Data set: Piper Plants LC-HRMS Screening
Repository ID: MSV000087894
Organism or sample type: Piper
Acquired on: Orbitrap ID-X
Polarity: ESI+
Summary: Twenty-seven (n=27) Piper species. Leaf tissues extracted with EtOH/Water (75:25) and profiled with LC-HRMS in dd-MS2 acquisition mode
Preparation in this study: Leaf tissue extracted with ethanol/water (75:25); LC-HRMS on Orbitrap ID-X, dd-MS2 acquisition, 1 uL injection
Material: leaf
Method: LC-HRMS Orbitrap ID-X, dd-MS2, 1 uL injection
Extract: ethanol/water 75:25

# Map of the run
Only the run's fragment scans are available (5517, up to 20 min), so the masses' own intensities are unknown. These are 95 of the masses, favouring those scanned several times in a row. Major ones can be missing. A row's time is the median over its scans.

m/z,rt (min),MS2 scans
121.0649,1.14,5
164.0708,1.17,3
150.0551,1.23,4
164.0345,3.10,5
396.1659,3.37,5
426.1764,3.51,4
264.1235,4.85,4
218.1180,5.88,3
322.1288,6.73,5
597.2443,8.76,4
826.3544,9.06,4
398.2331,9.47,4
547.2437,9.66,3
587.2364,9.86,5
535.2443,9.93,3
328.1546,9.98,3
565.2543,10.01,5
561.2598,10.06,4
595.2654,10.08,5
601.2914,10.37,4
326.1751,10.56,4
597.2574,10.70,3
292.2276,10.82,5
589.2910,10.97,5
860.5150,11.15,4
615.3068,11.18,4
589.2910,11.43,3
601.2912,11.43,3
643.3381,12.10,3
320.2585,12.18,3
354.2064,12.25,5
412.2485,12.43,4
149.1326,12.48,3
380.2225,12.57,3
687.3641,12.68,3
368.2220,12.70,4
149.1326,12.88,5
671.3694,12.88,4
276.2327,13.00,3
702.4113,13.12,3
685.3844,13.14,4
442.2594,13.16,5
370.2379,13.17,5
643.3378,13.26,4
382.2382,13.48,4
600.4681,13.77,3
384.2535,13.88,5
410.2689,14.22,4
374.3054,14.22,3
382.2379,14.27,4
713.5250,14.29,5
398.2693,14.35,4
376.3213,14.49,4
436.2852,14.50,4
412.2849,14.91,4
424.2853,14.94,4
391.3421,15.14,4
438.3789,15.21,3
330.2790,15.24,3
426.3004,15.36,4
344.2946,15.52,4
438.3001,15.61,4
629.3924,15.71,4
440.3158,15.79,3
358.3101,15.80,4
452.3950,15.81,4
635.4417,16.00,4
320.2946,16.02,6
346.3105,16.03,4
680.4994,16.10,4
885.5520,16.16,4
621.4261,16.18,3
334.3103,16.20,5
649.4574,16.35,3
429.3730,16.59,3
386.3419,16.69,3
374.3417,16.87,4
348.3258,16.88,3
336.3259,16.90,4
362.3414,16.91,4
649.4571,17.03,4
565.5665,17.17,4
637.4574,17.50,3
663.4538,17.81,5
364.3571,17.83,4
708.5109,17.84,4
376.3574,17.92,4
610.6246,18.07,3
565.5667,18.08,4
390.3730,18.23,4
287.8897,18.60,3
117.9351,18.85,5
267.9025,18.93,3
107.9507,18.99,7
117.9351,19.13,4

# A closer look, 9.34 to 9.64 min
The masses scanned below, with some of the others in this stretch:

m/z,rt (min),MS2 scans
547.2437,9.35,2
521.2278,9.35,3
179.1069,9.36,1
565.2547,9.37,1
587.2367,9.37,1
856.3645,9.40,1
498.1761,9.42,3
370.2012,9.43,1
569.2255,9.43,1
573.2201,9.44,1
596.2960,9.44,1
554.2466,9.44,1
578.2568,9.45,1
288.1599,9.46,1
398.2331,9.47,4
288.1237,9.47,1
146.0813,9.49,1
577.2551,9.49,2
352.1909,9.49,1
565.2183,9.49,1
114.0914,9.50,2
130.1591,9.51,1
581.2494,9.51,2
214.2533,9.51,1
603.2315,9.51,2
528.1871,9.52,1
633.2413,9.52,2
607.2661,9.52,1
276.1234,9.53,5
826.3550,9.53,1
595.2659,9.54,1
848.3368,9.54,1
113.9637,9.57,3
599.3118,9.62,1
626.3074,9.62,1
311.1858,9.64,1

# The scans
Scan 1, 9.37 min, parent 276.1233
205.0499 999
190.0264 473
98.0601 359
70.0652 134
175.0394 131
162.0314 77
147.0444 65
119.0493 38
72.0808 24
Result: The ion is C15H18NO4+. May be an in-source fragment. (p = 1.00).
Annotated peaks:
- 205.0499: C11H9O4+ (C4H9N lost)
- 190.0264: C10H6O4+•
- 175.0394: C10H7O3+
- 147.0444: C9H7O2+
- 98.0601: C5H8NO+
- 70.0652: C4H8N+

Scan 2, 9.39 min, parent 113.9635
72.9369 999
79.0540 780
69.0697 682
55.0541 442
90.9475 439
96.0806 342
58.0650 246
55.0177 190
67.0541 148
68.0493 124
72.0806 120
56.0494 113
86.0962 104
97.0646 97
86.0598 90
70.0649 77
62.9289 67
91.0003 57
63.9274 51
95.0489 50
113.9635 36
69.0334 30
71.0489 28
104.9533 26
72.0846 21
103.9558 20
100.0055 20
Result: No formula scored well. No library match.

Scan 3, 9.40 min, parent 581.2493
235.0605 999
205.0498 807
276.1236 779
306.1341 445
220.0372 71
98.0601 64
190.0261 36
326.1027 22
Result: [M+H]+ of C31H36N2O9; a weak lead is COc1cc2c(cc1C1C(C(=O)N3CCCC3)C(c3cc4c(c(OC)c3OC)OCO4)C1C(=O)N1CCCC1)OCO2 or something close to it. (p = 0.52).
Ranked candidates for C31H36N2O9 [M+H]+:
- COc1cc2c(cc1C1C(C(=O)N3CCCC3)C(c3cc4c(c(OC)c3OC)OCO4)C1C(=O)N1CCCC1)OCO2 (46%)
- something else (54%)
Annotated peaks:
- 306.1341: C16H20NO5+
- 276.1236: C15H18NO4+
- 235.0605: C12H11O5+
- 205.0498: C11H9O4+
- 98.0601: C5H8NO+

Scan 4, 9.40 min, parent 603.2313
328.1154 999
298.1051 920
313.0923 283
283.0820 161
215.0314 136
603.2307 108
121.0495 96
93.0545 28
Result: Appears at about the same time as scan 3, and together they fit one molecule, C31H36N2O9, as [M+H]+ there and [M+Na]+ here. The ion is then C31H36N2NaO9+.
Ranked candidates for C31H36N2O9 [M+Na]+:
- COc1cc2c(cc1C1C(C(=O)N3CCCC3)C(c3cc4c(c(OC)c3OC)OCO4)C1C(=O)N1CCCC1)OCO2 (17%)
- COc1cc2c(cc1C1C(C(=O)N3CCCC3)C(c3cc4c(cc3OC)OCO4)C1C(=O)N1CCC(OC)C1)OCO2 (5%)
- something else (78%)
Annotated peaks:
- 603.2307: precursor
- 328.1154: C16H19NNaO5+
- 313.0923: C14H17O8+
- 298.1051: C15H17NNaO4+
- 283.0820: C13H15O7+
- 215.0314: C10H8NaO4+
- 121.0495: C4H9O4+

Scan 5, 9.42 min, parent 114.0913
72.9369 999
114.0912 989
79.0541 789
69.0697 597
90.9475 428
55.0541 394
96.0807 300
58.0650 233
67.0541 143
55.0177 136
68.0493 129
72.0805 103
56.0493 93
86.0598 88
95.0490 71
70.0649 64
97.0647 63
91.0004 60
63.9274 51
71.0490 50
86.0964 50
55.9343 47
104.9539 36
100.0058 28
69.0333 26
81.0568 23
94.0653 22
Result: Likely formula C6H11NO ([M+H]+, ion C6H12NO+). (p = 0.79).
Ranked candidates:
- Caprolactam, OC1=NCCCCC1 as [M+H]+ (12%)
- Aminocaproic acid, NCCCCCC(=O)O as [M+H-H2O]+ (4%)
- Leucine, CC(C)CC(N)C(=O)O as [M+H-H2O]+ (4%)
- 3-iminohexan-2-one, CCCC(=N)C(C)=O as [M+H]+ (3%)
- something else (77%)
Annotated peaks:
- 114.0912: precursor
- 97.0647: C6H9O+ (NH3 lost)
- 96.0807: C6H10N+ (H2O lost)
- 86.0964: C5H12N+ (CO lost)
- 86.0598: C4H8NO+ (C2H4 lost)
- 79.0541: C6H7+ (H2O + NH3 lost)
- 72.0805: C4H10N+ (C2H2O lost)
- 71.0490: C4H7O+ (C2H5N lost)
- 70.0649: C4H8N+ (C2H4O lost)
- 69.0697: C5H9+ (CH3NO lost)
- 68.0493: C4H6N+ (C2H6O lost)
- 67.0541: C5H7+ (CH5NO lost)
- 58.0650: C3H8N+ (C3H4O lost)
- 56.0493: C3H6N+ (C3H6O lost)
- 55.0541: C4H7+ (C2H5NO lost)
- 55.0177: C3H3O+ (C3H9N lost)

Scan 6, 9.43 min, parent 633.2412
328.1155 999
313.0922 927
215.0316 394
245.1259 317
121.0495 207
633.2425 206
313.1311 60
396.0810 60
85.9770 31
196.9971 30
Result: Likely formula C16H19NO5 ([2M+Na]+, ion C32H38N2NaO10+). Another ion of the same compound would help confirm this. (p = 0.88).
Annotated peaks:
- 633.2425: precursor
- 328.1155: C16H19NNaO5+
- 313.1311: C19H18N2NaO+
- 313.0922: C14H17O8+
- 245.1259: C12H18N2NaO2+
- 215.0316: C10H8NaO4+
- 121.0495: C4H9O4+

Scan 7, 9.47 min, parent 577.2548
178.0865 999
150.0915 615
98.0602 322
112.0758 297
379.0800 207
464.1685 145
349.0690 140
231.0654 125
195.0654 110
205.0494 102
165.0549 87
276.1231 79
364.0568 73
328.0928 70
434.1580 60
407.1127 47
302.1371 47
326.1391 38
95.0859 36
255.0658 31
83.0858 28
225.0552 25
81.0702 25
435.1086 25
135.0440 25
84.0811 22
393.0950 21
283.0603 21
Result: Best ion formula, uncertain: C32H37N2O8+. This scan alone may not settle the call. (p = 0.78).
Annotated peaks:
- 464.1685: C26H26NO7+
- 434.1580: C25H24NO6+
- 407.1127: C23H19O7+
- 379.0800: C21H15O7+
- 276.1231: C15H18NO4+
- 231.0654: C13H11O4+
- 205.0494: C11H9O4+
- 195.0654: C10H11O4+
- 178.0865: C10H12NO2+
- 165.0549: C9H9O3+
- 150.0915: C9H12NO+
- 112.0758: C6H10NO+
- 98.0602: C5H8NO+

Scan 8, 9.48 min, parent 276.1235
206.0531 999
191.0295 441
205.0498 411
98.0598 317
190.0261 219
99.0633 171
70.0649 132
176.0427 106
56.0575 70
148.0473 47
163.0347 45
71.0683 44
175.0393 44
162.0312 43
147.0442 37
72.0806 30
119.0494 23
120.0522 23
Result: The ion is C15H18NO4+. Much of the strong signal is not assigned to this ion.

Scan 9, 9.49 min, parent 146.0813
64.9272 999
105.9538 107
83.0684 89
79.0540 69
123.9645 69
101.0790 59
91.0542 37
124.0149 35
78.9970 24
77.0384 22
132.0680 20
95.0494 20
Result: Best ion formula, uncertain: C6H12NO3+. Much of the strong signal is not assigned to this ion.

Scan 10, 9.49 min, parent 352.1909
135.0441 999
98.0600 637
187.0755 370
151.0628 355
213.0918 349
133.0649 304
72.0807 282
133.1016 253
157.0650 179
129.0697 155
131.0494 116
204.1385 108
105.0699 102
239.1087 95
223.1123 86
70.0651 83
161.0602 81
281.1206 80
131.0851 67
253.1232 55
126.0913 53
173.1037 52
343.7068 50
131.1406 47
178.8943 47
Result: The ion is C22H26NO3+. (p = 0.96).
Annotated peaks:
- 223.1123: C16H15O+
- 213.0918: C14H13O2+
- 204.1385: C13H18NO+
- 187.0755: C12H11O2+
- 161.0602: C10H9O2+
- 157.0650: C11H9O+
- 151.0628: C8H9NO2+•
- 135.0441: C8H7O2+
- 133.1016: C10H13+
- 133.0649: C9H9O+
- 131.0851: C10H11+
- 131.0494: C9H7O+
- 129.0697: C10H9+
- 126.0913: C7H12NO+
- 105.0699: C8H9+
- 98.0600: C5H8NO+
- 72.0807: C4H10N+
- 70.0651: C4H8N+

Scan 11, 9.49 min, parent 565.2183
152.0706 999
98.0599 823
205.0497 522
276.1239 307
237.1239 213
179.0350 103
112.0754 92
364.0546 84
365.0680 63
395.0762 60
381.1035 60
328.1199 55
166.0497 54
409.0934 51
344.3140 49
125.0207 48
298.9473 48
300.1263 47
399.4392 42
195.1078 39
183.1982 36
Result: Small ions: 152.0706 C8H10NO2+, 112.0754 C6H10NO+, 98.0599 C5H8NO+. No formula scored well. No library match.

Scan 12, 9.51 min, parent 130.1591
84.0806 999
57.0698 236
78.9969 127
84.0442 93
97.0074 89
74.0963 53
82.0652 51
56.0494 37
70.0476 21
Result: Best ion formula, uncertain: C8H20N+. Much of the strong signal is not assigned to this ion.

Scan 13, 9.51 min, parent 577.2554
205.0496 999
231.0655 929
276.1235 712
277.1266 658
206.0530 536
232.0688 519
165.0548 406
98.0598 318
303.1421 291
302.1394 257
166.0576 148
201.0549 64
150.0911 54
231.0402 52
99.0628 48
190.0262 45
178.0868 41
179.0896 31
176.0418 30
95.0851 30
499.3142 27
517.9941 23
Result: Best ion formula, uncertain: C32H37N2O8+. This scan alone may not settle the call. (p = 0.77).
Annotated peaks:
- 302.1394: C17H20NO4+
- 276.1235: C15H18NO4+
- 232.0688: C8H12N2O6+•
- 231.0655: C13H11O4+
- 231.0402: C11H7N2O4+
- 205.0496: C11H9O4+
- 201.0549: C12H9O3+
- 178.0868: C10H12NO2+
- 165.0548: C9H9O3+
- 150.0911: C9H12NO+
- 98.0598: C5H8NO+

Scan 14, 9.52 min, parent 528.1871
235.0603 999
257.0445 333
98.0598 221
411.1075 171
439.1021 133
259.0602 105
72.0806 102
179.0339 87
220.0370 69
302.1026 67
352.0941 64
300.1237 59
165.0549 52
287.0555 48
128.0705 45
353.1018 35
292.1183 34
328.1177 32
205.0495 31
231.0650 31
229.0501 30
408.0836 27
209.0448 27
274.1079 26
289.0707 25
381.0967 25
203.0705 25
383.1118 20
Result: Likely formula C27H29NO10 ([M+H]+, ion C27H30NO10+). (p = 0.95).
Annotated peaks:
- 439.1021: C23H19O9+ (C4H11NO lost)
- 411.1075: C22H19O8+
- 302.1026: C16H16NO5+
- 300.1237: C17H18NO4+
- 287.0555: C15H11O6+
- 259.0602: C14H11O5+
- 257.0445: C14H9O5+
- 235.0603: C12H11O5+
- 179.0339: C9H7O4+
- 165.0549: C9H9O3+
- 128.0705: C6H10NO2+
- 98.0598: C5H8NO+
- 72.0806: C4H10N+

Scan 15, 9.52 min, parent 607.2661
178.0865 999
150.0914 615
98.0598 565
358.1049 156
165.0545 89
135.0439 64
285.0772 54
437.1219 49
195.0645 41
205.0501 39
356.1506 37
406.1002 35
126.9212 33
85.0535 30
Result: Small ions: 150.0914 C9H12NO+, 98.0598 C5H8NO+. Tentative formulas, best first: C33H39N2O9+, score 0.17. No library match.

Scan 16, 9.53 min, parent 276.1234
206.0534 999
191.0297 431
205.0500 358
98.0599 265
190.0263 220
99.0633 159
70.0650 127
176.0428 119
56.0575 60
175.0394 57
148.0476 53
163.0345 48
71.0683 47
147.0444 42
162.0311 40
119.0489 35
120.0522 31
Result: The ion is C15H18NO4+. Much of the strong signal is not assigned to this ion.

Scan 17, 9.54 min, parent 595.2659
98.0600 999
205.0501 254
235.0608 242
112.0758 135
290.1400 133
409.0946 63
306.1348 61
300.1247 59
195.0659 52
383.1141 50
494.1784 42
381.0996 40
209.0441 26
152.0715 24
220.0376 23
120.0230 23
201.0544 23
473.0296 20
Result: Small ions: 112.0758 C6H10NO+, 98.0600 C5H8NO+. No formula scored well. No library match.

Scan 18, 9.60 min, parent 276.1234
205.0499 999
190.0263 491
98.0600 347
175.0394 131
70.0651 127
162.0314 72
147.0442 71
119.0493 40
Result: The ion is C15H18NO4+. May be an in-source fragment. (p = 1.00).
Annotated peaks:
- 205.0499: C11H9O4+ (C4H9N lost)
- 190.0263: C10H6O4+•
- 175.0394: C10H7O3+
- 147.0442: C9H7O2+
- 98.0600: C5H8NO+
- 70.0651: C4H8N+

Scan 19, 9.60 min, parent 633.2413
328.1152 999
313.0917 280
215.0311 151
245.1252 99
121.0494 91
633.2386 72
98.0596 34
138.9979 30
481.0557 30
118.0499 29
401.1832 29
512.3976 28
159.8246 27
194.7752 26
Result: Likely formula C16H19NO5 ([2M+Na]+, ion C32H38N2NaO10+). Another ion of the same compound would help confirm this. (p = 0.91).
Annotated peaks:
- 633.2386: precursor
- 328.1152: C16H19NNaO5+
- 313.0917: C14H17O8+
- 245.1252: C12H18N2NaO2+
- 215.0311: C10H8NaO4+
- 121.0494: C4H9O4+

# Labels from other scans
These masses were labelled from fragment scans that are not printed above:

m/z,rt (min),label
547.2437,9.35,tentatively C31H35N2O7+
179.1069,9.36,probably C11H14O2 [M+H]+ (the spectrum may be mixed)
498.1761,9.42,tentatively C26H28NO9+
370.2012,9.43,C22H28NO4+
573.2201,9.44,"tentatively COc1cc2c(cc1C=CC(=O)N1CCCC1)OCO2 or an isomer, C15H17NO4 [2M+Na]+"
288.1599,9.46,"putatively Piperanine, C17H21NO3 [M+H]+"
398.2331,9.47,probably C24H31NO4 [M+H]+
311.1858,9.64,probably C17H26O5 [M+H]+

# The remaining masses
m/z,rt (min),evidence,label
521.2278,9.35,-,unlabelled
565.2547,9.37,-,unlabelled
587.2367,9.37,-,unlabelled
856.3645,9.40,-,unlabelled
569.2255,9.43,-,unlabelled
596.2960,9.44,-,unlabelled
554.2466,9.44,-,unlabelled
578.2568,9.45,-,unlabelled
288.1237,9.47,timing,probably [M+H-H2O]+ of the molecule that gives 633.2413 (C16H19NO5)
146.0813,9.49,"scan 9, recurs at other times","tentatively C6H12NO3+ (the spectrum may be mixed) (perhaps background, or a peak's tail)"
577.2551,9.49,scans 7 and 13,tentatively C32H37N2O8+
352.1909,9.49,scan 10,C22H26NO3+
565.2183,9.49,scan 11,unlabelled
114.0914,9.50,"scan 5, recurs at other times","probably C6H11NO [M+H]+ (perhaps background, or a peak's tail)"
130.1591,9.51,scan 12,tentatively C8H20N+ (the spectrum may be mixed)
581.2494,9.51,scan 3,"tentatively COc1cc2c(cc1C1C(C(=O)N3CCCC3)C(c3cc4c(c(OC)c3OC)OCO4)C1C(=O)N1CCCC1)OCO2 or an isomer, C31H36N2O9 [M+H]+"
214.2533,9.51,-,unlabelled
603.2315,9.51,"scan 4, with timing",probably [M+Na]+ of the molecule that gives 581.2494 (C31H36N2O9)
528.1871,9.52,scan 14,probably C27H29NO10 [M+H]+
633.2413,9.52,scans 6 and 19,probably C16H19NO5 [2M+Na]+
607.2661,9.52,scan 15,unlabelled
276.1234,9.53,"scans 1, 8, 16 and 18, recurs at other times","C15H18NO4+ (perhaps background, or a peak's tail)"
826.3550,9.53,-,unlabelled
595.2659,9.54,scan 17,unlabelled
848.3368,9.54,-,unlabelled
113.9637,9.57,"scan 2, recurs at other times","unlabelled (perhaps background, or a peak's tail)"
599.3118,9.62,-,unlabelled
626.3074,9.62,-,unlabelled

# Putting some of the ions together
- At 9.51 min, 2 masses probably come from one molecule, tentatively COc1cc2c(cc1C1C(C(=O)N3CCCC3)C(c3cc4c(c(OC)c3OC)OCO4)C1C(=O)N1CCCC1)OCO2 or an isomer (C31H36N2O9): 581.2494 [M+H]+ and 603.2315 [M+Na]+.
- At 9.52 min, 2 masses probably come from one molecule, C16H19NO5: 633.2413 [2M+Na]+ and 288.1237 [M+H-H2O]+.